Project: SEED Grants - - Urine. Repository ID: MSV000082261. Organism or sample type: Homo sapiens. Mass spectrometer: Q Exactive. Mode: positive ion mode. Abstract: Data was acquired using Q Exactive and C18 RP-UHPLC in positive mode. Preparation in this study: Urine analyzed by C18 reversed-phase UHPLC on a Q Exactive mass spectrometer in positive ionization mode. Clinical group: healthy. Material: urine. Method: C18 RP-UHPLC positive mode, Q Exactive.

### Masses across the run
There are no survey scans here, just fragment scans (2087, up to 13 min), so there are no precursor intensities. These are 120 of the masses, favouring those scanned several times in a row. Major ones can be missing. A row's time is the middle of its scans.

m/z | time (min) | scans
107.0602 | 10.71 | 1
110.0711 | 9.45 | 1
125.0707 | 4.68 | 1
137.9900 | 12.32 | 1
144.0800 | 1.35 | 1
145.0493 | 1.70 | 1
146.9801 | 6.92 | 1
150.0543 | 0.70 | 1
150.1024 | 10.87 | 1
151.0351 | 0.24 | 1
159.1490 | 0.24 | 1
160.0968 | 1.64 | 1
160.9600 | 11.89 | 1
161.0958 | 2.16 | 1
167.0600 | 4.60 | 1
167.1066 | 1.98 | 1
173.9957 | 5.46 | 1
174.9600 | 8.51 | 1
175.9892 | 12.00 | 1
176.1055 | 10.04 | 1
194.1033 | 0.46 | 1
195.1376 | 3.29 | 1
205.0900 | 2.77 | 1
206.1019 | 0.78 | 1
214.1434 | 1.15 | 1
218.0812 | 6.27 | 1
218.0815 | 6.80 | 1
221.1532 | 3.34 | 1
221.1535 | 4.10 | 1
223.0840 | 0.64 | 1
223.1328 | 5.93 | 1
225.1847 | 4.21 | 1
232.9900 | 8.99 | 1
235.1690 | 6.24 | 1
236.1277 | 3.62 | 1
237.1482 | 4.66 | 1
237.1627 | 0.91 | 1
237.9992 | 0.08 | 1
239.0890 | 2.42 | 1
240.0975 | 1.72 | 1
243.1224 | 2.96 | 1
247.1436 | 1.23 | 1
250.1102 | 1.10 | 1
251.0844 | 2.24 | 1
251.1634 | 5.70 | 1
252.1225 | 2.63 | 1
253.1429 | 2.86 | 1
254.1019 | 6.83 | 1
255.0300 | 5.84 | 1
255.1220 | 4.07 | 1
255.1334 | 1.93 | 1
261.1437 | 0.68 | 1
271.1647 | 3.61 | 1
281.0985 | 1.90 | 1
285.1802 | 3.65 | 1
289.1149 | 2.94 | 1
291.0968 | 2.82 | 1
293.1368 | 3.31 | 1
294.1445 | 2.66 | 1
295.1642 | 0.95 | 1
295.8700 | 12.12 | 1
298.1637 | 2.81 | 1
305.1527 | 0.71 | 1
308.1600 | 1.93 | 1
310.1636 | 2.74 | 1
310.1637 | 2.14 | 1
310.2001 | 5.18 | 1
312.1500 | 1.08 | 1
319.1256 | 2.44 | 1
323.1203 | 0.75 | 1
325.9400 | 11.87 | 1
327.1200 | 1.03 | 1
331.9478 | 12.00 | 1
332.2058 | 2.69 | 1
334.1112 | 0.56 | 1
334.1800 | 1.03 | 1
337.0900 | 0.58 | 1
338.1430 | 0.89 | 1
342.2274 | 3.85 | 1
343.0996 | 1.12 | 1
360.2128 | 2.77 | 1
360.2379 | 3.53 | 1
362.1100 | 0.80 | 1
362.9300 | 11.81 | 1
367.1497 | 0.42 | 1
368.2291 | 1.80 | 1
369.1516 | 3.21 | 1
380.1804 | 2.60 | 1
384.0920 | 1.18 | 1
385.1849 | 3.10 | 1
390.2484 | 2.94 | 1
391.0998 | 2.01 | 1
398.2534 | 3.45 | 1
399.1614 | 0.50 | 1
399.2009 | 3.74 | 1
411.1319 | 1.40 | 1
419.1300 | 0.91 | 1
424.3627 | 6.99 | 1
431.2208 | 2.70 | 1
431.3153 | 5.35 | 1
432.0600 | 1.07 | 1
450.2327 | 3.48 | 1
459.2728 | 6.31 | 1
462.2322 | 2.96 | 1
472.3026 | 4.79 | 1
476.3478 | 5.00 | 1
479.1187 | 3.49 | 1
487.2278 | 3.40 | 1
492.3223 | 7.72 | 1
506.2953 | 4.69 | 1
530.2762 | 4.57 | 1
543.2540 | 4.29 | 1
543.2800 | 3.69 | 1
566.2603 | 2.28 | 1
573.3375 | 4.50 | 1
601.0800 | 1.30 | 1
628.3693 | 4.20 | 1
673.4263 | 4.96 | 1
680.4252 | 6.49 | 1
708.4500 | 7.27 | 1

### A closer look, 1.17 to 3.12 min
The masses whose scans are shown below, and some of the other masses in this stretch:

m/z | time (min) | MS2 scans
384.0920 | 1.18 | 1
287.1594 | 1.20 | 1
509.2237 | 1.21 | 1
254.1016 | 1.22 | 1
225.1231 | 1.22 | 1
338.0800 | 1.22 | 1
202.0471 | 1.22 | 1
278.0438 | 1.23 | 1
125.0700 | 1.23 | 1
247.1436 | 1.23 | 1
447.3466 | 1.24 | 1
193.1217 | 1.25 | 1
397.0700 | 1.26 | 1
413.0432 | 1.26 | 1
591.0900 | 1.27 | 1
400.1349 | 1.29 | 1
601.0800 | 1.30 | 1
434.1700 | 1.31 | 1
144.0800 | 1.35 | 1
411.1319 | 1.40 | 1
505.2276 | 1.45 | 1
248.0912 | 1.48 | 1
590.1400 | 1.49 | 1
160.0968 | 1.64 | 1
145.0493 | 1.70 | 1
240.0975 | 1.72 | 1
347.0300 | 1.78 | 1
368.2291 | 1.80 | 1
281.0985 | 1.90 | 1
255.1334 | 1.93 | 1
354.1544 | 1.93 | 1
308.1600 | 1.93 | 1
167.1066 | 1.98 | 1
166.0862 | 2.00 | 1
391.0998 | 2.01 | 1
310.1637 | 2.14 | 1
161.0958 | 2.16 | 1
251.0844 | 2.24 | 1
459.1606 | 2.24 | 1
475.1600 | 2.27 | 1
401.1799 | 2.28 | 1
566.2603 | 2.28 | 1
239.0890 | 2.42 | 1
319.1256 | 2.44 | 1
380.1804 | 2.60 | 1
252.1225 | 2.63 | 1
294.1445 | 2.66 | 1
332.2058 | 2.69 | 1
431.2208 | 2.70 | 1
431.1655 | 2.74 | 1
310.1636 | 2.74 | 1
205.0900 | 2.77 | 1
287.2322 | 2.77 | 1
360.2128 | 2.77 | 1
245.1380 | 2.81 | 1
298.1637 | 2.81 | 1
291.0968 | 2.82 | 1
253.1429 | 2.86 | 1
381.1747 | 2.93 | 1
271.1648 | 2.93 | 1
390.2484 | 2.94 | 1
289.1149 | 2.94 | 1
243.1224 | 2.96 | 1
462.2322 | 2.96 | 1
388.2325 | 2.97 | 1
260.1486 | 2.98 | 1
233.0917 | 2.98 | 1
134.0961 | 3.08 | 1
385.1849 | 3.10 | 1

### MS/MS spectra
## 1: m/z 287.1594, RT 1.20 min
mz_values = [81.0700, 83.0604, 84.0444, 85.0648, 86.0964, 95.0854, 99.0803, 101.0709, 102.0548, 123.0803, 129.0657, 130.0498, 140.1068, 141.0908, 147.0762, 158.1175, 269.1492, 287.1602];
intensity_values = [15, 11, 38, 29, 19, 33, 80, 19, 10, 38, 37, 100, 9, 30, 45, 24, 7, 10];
C13H23N2O5+; most likely C13H22N2O5 as [M+H]+. No structure assigned. Estimated probability 0.82. Likely class: Carboxylic acids and derivatives.
Peaks:
287.1602 precursor
269.1492 C13H21N2O4+ (loss of H2O)
158.1175 C8H16NO2+ (loss of C5H7NO3)
147.0762 C5H11N2O3+ (loss of C8H12O2)
141.0908 C8H13O2+ (loss of C5H10N2O3)
140.1068 C8H14NO+ (loss of C5H9NO4)
130.0498 C5H8NO3+ (loss of C8H15NO2)
129.0657 C5H9N2O2+ (loss of C8H14O3)
123.0803 C8H11O+ (loss of C5H12N2O4)
102.0548 C4H8NO2+ (loss of C9H15NO3)
101.0709 C4H9N2O+ (loss of C9H14O4)
99.0803 C6H11O+ (loss of C7H12N2O4)
95.0854 C7H11+ (loss of C6H12N2O5)
86.0964 C5H12N+
85.0648 C5H9O+
84.0444 C4H6NO+
83.0604 C4H7N2+
81.0700 C6H9+

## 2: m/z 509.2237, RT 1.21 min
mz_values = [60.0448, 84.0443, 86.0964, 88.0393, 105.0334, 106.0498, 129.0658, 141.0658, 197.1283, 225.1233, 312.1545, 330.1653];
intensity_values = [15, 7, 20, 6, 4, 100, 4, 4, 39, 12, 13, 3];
Low-mass fragments fit 106.0498 C3H8NO3+, 88.0393 C3H6NO2+, 86.0964 C5H12N+, 84.0443 C4H6NO+, 60.0448 C2H6NO+. Tentative formulas, best first: C23H33N4O9+ 0.17. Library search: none.

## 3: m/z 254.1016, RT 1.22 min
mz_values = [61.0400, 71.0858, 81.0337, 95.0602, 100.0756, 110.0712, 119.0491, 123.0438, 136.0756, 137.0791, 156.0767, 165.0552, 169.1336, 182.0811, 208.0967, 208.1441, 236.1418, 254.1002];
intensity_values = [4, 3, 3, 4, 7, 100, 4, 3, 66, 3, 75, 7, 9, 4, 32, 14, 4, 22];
Best ion formula, uncertain: C12H16NO5+. This scan alone may not settle the call.

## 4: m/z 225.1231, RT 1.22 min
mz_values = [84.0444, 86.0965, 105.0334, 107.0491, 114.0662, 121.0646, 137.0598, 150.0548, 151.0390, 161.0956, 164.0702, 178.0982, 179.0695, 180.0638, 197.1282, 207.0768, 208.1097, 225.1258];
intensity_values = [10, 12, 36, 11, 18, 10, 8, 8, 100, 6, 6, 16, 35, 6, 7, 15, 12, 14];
Best ion formula, uncertain: C11H17N2O3+. Estimated probability 0.78.
Peaks:
225.1258 precursor
197.1282 C10H17N2O2+ (loss of CO)
179.0695 C10H11O3+ (loss of CH6N2)
164.0702 C9H10NO2+ (loss of C2H7NO)
151.0390 C8H7O3+ (loss of C3H10N2)
150.0548 C8H8NO2+ (loss of C3H9NO)
137.0598 C8H9O2+ (loss of C3H8N2O)
121.0646 C8H9O+ (loss of C3H8N2O2)
107.0491 C7H7O+ (loss of C4H10N2O2)
105.0334 C7H5O+ (loss of C4H12N2O2)
86.0965 C5H12N+ (loss of C6H5NO3)
84.0444 C4H6NO+ (loss of C7H11NO2)
Candidates for C11H16N2O3 [M+H]+, with the chance of each:
0.22 Butalbital, C=CCC1(CC(C)C)C(=O)NC(=O)NC1=O
0.18 Vinbarbital, CCC=C(C)C1(CC)C(=O)NC(=O)NC1=O
0.04 Talbutal, C=CCC1(C(C)CC)C(=O)NC(=O)NC1=O
0.04 5-Allyl-5-butylbarbituric acid, C=CCC1(CCCC)C(=O)NC(=O)NC1=O
0.52 other

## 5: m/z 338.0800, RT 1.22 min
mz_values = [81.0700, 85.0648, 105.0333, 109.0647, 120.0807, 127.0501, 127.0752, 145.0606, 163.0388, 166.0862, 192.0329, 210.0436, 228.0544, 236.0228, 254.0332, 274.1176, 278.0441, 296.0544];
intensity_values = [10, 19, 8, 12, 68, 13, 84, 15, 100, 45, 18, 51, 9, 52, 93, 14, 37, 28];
Low-mass fragments fit 145.0606 C5H9N2O3+, 127.0752 C7H11O2+, 127.0501 C5H7N2O2+, 120.0807 C8H10N+, 109.0647 C7H9O+, 85.0648 C5H9O+, 81.0700 C6H9+. No formula scored well. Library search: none.

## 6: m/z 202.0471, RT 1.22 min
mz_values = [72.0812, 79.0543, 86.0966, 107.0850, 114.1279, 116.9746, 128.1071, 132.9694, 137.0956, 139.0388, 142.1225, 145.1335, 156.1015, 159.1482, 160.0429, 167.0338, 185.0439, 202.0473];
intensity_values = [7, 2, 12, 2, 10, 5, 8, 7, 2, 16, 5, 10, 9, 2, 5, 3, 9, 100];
Best ion formula, uncertain: C9H9NNaO3+. Another ion of the same compound would help confirm this.

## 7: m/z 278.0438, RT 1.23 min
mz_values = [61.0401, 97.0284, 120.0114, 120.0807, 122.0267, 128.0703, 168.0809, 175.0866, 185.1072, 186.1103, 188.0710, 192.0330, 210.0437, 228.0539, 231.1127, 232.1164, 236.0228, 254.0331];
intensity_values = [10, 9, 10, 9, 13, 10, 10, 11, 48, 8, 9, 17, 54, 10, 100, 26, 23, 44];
Low-mass fragments fit 128.0703 C6H10NO2+, 120.0807 C8H10N+, 97.0284 C5H5O2+. No formula scored well. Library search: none.

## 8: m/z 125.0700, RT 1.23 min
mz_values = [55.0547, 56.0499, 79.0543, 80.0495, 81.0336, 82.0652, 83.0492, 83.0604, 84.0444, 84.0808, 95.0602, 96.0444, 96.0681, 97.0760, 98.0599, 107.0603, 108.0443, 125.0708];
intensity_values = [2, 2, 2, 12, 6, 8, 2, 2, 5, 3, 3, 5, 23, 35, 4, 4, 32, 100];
C6H9N2O+; most likely C6H8N2O as [M+H]+. No structure assigned. Estimated probability 0.83.
Peaks:
125.0708 precursor
108.0443 C6H6NO+ (loss of NH3)
107.0603 C6H7N2+ (loss of H2O)
98.0599 C5H8NO+ (loss of HCN)
97.0760 C5H9N2+ (loss of CO)
96.0444 C5H6NO+ (loss of CH3N)
95.0602 C5H7N2+ (loss of CH2O)
84.0444 C4H6NO+ (loss of C2H3N)
83.0604 C4H7N2+ (loss of C2H2O)
83.0492 C5H7O+ (loss of CH2N2)
82.0652 C5H8N+ (loss of HNCO)
81.0336 C5H5O+ (loss of CH4N2)
80.0495 C5H6N+ (loss of CH3NO)
56.0499 C3H6N+ (loss of C3H3NO)
55.0547 C4H7+ (loss of C2H2N2O)

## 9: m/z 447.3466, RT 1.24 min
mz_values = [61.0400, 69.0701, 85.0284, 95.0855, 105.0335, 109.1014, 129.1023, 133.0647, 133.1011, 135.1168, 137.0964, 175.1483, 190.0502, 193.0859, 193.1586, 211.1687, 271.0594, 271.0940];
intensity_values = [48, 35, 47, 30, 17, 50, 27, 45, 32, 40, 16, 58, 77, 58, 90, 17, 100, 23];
Low-mass fragments fit 137.0964 C9H13O+, 135.1168 C10H15+, 133.1011 C10H13+, 129.1023 C6H13N2O+, 109.1014 C8H13+, 95.0855 C7H11+, 85.0284 C4H5O2+, 69.0701 C5H9+. No formula scored well. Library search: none.

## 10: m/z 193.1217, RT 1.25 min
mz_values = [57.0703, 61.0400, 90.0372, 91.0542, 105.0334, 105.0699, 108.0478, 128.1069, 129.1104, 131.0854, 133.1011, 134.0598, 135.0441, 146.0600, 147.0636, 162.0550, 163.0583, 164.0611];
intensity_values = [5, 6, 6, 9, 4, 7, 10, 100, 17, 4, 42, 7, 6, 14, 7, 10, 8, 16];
C12H17O2+; most likely C12H16O2 as [M+H]+. No structure assigned. Some main peaks are unassigned, so the spectrum may be mixed.

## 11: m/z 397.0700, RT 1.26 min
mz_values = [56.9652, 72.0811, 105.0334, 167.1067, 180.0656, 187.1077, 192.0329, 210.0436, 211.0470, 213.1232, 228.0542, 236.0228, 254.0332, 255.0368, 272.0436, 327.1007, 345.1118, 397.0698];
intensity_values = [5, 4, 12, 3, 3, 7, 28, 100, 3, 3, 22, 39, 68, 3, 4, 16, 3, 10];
Tentative formulas, best first: C16H17N2O8S+ 0.30. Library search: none.

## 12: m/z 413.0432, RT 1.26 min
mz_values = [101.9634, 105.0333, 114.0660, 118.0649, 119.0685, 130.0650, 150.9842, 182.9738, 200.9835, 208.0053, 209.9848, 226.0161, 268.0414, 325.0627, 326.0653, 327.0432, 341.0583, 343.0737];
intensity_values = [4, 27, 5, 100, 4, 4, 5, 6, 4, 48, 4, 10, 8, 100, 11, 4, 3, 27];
Likely iron adduct ion: FeC18H17N2O6+. Estimated probability 0.65.

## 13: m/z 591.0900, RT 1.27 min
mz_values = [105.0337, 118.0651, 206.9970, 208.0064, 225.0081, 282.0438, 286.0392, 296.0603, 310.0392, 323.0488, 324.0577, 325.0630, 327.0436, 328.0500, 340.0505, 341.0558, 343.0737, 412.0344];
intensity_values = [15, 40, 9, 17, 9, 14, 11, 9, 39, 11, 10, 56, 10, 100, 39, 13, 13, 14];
Low-mass fragments fit 118.0651 C8H8N+. No formula scored well. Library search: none.

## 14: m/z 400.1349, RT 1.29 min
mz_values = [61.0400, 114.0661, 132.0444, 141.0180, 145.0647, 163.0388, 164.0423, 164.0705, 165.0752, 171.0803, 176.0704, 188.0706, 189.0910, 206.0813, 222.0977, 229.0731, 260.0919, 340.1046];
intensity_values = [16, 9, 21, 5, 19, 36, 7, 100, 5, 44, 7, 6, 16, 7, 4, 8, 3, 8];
Tentative formulas, best first: C16H22N3O9+ 0.51. Assuming C16H22N3O9+: assigned product ions: 206.0813 C11H12NO3+, 189.0910 C12H13O2+, 188.0706 C11H10NO2+, 176.0704 C10H10NO2+, 171.0803 C12H11O+, 164.0705 C9H10NO2+, 163.0388 C9H7O3+, 145.0647 C10H9O+, 141.0180 C6H5O4+, 132.0444 C8H6NO+, 114.0661 C4H8N3O+. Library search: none.

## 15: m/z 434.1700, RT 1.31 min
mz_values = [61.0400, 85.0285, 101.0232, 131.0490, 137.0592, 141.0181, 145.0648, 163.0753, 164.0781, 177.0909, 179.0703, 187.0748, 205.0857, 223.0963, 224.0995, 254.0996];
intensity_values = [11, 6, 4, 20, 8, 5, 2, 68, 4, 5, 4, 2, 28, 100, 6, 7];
Low-mass fragments fit 85.0285 C4H5O2+. No formula scored well. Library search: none.

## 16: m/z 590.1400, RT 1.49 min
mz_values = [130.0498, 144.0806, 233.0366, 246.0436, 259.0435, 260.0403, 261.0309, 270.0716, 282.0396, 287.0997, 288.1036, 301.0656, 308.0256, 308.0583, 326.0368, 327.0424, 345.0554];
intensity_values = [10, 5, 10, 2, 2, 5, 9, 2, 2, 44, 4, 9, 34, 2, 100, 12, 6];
Low-mass fragments fit 144.0806 C10H10N+, 130.0498 C5H8NO3+. Tentative formulas, best first: C30H28N3O6S2+ 0.10. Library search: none.

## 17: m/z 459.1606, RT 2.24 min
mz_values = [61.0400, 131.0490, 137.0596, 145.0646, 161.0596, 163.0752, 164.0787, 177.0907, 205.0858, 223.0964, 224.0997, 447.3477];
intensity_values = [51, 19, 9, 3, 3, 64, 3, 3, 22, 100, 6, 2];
Tentative formulas, best first: C19H27N2O11+ 0.73. The first would be C19H26N2O11 as [M+H]+. Assuming C19H27N2O11+: assigned ions: 223.0964 C12H15O4+, 205.0858 C12H13O3+, 163.0752 C10H11O2+, 137.0596 C8H9O2+, 131.0490 C9H7O+. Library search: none.

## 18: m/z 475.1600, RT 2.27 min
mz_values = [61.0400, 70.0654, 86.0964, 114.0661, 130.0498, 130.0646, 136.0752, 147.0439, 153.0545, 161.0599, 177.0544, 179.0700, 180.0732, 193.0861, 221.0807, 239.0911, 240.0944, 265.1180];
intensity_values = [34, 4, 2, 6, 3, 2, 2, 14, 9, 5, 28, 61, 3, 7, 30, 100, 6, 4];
Low-mass fragments fit 153.0545 C8H9O3+, 114.0661 C4H8N3O+. Tentative formulas, best first: C25H23N4O6+ 0.10. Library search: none.

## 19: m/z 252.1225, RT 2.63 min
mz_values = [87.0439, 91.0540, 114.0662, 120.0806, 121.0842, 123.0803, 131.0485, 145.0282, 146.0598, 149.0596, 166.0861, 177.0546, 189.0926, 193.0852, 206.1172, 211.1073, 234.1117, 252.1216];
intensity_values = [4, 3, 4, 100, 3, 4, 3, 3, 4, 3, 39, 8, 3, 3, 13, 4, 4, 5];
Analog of 3-hydroxypentanoyl phenylalanine (CCC(O)CC(=O)NC(Cc1ccccc1)C(=O)O); mass difference -14.0157, -CH2. 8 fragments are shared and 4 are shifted. So [M+H]+ of C13H17NO4. Most simply one CH2 fewer (demethylated form or lower homolog), position undetermined. The formula is firmer than the structure.
Peaks:
252.1216 precursor
234.1117 C13H16NO3+ (loss of H2O)
206.1172 C12H16NO2+ (loss of CH2O2)
166.0861 C9H12NO2+ (loss of C4H6O2)
149.0596 C9H9O2+ (loss of C4H9NO2)
146.0598 C9H8NO+ (loss of C4H10O3)
131.0485 C9H7O+ (loss of C4H11NO3)
120.0806 C8H10N+ (loss of C5H8O4)
87.0439 C4H7O2+ (loss of C9H11NO2)

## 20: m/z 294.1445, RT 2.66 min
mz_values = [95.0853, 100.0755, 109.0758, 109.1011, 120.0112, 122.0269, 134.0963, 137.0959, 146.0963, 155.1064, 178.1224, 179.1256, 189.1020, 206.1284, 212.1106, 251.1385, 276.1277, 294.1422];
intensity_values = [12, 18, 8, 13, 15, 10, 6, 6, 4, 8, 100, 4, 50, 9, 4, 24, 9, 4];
C14H20N3O4+; most likely C14H19N3O4 as [M+H]+. No structure assigned. Estimated probability 0.90.
Peaks:
294.1422 precursor
251.1385 C13H19N2O3+ (loss of HNCO)
206.1284 C11H16N3O+ (loss of C3H4O3)
189.1020 C11H13N2O+ (loss of C3H7NO3)
178.1224 C11H16NO+ (loss of C3H4N2O3)
155.1064 C9H15O2+ (loss of C5H5N3O2)
146.0963 C10H12N+ (loss of C4H8N2O4)
137.0959 C9H13O+ (loss of C5H7N3O3)
134.0963 C9H12N+ (loss of C5H8N2O4)
109.1011 C8H13+ (loss of C6H7N3O4)
109.0758 C6H9N2+ (loss of C8H11NO4)
100.0755 C5H10NO+ (loss of C9H10N2O3)
95.0853 C7H11+ (loss of C7H9N3O4)

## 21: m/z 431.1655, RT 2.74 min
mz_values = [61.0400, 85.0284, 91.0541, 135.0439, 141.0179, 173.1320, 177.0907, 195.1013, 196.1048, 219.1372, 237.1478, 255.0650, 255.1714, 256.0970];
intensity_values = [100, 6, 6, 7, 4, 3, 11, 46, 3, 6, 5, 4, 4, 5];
Tentative formulas, best first: C18H27N2O10+ 0.72. Assuming C18H27N2O10+: assigned ions: 256.0970 C15H14NO3+, 255.0650 C15H11O4+, 237.1478 C14H21O3+, 219.1372 C14H19O2+, 195.1013 C11H15O3+, 177.0907 C11H13O2+, 135.0439 C8H7O2+, 91.0541 C7H7+, 85.0284 C4H5O2+. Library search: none.

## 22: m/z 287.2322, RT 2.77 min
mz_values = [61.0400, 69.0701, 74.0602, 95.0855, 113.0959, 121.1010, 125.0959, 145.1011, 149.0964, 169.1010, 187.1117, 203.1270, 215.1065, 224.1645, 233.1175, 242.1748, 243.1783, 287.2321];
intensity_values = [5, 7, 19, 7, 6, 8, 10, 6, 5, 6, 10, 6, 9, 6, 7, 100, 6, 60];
Losses from the precursor: C2H7N to 242.1748. Low-mass fragments fit 125.0959 C8H13O+, 113.0959 C7H13O+, 95.0855 C7H11+, 74.0602 C3H8NO+, 69.0701 C5H9+. Tentative formulas, best first: C15H31N2O3+ 0.31. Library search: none.

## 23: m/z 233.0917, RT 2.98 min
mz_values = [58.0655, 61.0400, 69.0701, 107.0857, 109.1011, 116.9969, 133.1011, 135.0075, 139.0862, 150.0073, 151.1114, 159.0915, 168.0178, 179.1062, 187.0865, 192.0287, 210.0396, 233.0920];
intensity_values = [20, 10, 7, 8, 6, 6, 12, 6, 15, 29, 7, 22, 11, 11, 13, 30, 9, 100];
Ion formula C12H13N2O3+; adduct and structure open. This scan alone may not settle the call.

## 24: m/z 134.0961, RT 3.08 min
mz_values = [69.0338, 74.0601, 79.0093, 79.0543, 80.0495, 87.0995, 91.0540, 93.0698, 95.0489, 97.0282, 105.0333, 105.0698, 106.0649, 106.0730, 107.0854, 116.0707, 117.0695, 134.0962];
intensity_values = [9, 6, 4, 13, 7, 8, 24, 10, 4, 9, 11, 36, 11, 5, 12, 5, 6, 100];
C9H12N+; most likely C9H11N as [M+H]+. No structure assigned. Estimated probability 0.74.
Peaks:
134.0962 precursor
117.0695 C9H9+ (loss of NH3)
107.0854 C8H11+ (loss of HCN)
106.0649 C7H8N+ (loss of C2H4)
105.0698 C8H9+ (loss of CH3N)
93.0698 C7H9+ (loss of C2H3N)
91.0540 C7H7+ (loss of C2H5N)
80.0495 C5H6N+ (loss of C4H6)
79.0543 C6H7+ (loss of C3H5N)
Candidates for C9H11N [M+H]+, with the chance of each:
0.15 Tetrahydroisoquinoline, c1ccc2c(c1)CCNC2
0.07 nona-3,5,7-trienenitrile, CC=CC=CC=CCC#N
0.78 other

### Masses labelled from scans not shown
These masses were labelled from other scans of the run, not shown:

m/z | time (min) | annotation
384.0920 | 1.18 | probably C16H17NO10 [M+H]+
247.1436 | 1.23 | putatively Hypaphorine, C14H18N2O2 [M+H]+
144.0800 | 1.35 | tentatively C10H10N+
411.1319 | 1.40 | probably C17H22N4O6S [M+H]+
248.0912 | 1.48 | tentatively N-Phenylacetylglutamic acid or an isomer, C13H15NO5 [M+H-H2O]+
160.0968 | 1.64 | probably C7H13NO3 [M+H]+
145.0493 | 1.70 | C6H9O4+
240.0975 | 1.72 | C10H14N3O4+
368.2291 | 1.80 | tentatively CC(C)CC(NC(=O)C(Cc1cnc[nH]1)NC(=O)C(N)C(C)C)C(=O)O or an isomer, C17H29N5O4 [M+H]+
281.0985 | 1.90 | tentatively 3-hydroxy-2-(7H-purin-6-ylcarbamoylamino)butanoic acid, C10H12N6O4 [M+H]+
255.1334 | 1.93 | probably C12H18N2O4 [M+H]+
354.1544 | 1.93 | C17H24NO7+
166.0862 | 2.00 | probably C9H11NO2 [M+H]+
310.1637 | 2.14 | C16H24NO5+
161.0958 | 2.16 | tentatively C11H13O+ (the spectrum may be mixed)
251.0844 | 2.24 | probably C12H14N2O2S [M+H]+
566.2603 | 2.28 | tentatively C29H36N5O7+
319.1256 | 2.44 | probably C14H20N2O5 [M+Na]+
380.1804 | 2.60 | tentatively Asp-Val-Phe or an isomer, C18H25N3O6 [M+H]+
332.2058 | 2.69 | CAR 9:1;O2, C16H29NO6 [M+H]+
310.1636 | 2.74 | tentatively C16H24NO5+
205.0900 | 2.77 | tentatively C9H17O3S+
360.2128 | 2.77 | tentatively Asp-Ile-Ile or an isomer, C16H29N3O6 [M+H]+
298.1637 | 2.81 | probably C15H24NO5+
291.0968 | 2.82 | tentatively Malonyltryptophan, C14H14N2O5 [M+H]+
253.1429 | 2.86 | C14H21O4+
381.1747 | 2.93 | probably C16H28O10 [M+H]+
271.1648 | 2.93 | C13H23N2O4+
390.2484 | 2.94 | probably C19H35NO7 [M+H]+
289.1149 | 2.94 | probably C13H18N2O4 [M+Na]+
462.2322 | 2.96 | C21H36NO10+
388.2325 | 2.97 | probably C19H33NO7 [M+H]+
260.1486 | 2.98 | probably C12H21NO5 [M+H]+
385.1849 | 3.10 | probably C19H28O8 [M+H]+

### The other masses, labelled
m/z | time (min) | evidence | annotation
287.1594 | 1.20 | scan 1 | probably C13H22N2O5 [M+H]+
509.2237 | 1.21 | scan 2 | unknown
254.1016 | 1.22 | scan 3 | tentatively C12H16NO5+
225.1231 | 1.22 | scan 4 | tentatively C11H17N2O3+
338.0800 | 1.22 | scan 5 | unknown
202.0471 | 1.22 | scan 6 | tentatively C9H9NNaO3+
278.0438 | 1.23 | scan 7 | unknown
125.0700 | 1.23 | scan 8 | probably C6H8N2O [M+H]+
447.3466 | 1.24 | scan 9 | unknown
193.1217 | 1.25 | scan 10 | probably C12H16O2 [M+H]+ (the spectrum may be mixed)
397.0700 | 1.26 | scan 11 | unknown
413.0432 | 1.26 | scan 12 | probably an iron adduct ion
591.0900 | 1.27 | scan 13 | unknown
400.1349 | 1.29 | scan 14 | unknown
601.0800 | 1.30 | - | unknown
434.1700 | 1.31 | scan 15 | unknown
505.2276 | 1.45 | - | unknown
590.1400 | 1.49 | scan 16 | unknown
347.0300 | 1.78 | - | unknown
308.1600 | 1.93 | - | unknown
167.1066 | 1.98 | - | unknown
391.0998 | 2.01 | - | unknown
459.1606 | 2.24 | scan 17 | unknown
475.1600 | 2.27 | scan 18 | unknown
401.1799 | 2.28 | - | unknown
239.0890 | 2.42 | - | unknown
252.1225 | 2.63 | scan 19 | probably C13H17NO4 [M+H]+
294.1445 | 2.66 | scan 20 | probably C14H19N3O4 [M+H]+
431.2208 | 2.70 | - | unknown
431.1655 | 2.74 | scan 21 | unknown
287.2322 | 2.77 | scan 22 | unknown
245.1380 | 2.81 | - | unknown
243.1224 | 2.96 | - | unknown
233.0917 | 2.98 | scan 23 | probably C12H13N2O3+
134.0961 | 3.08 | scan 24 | probably C9H11N [M+H]+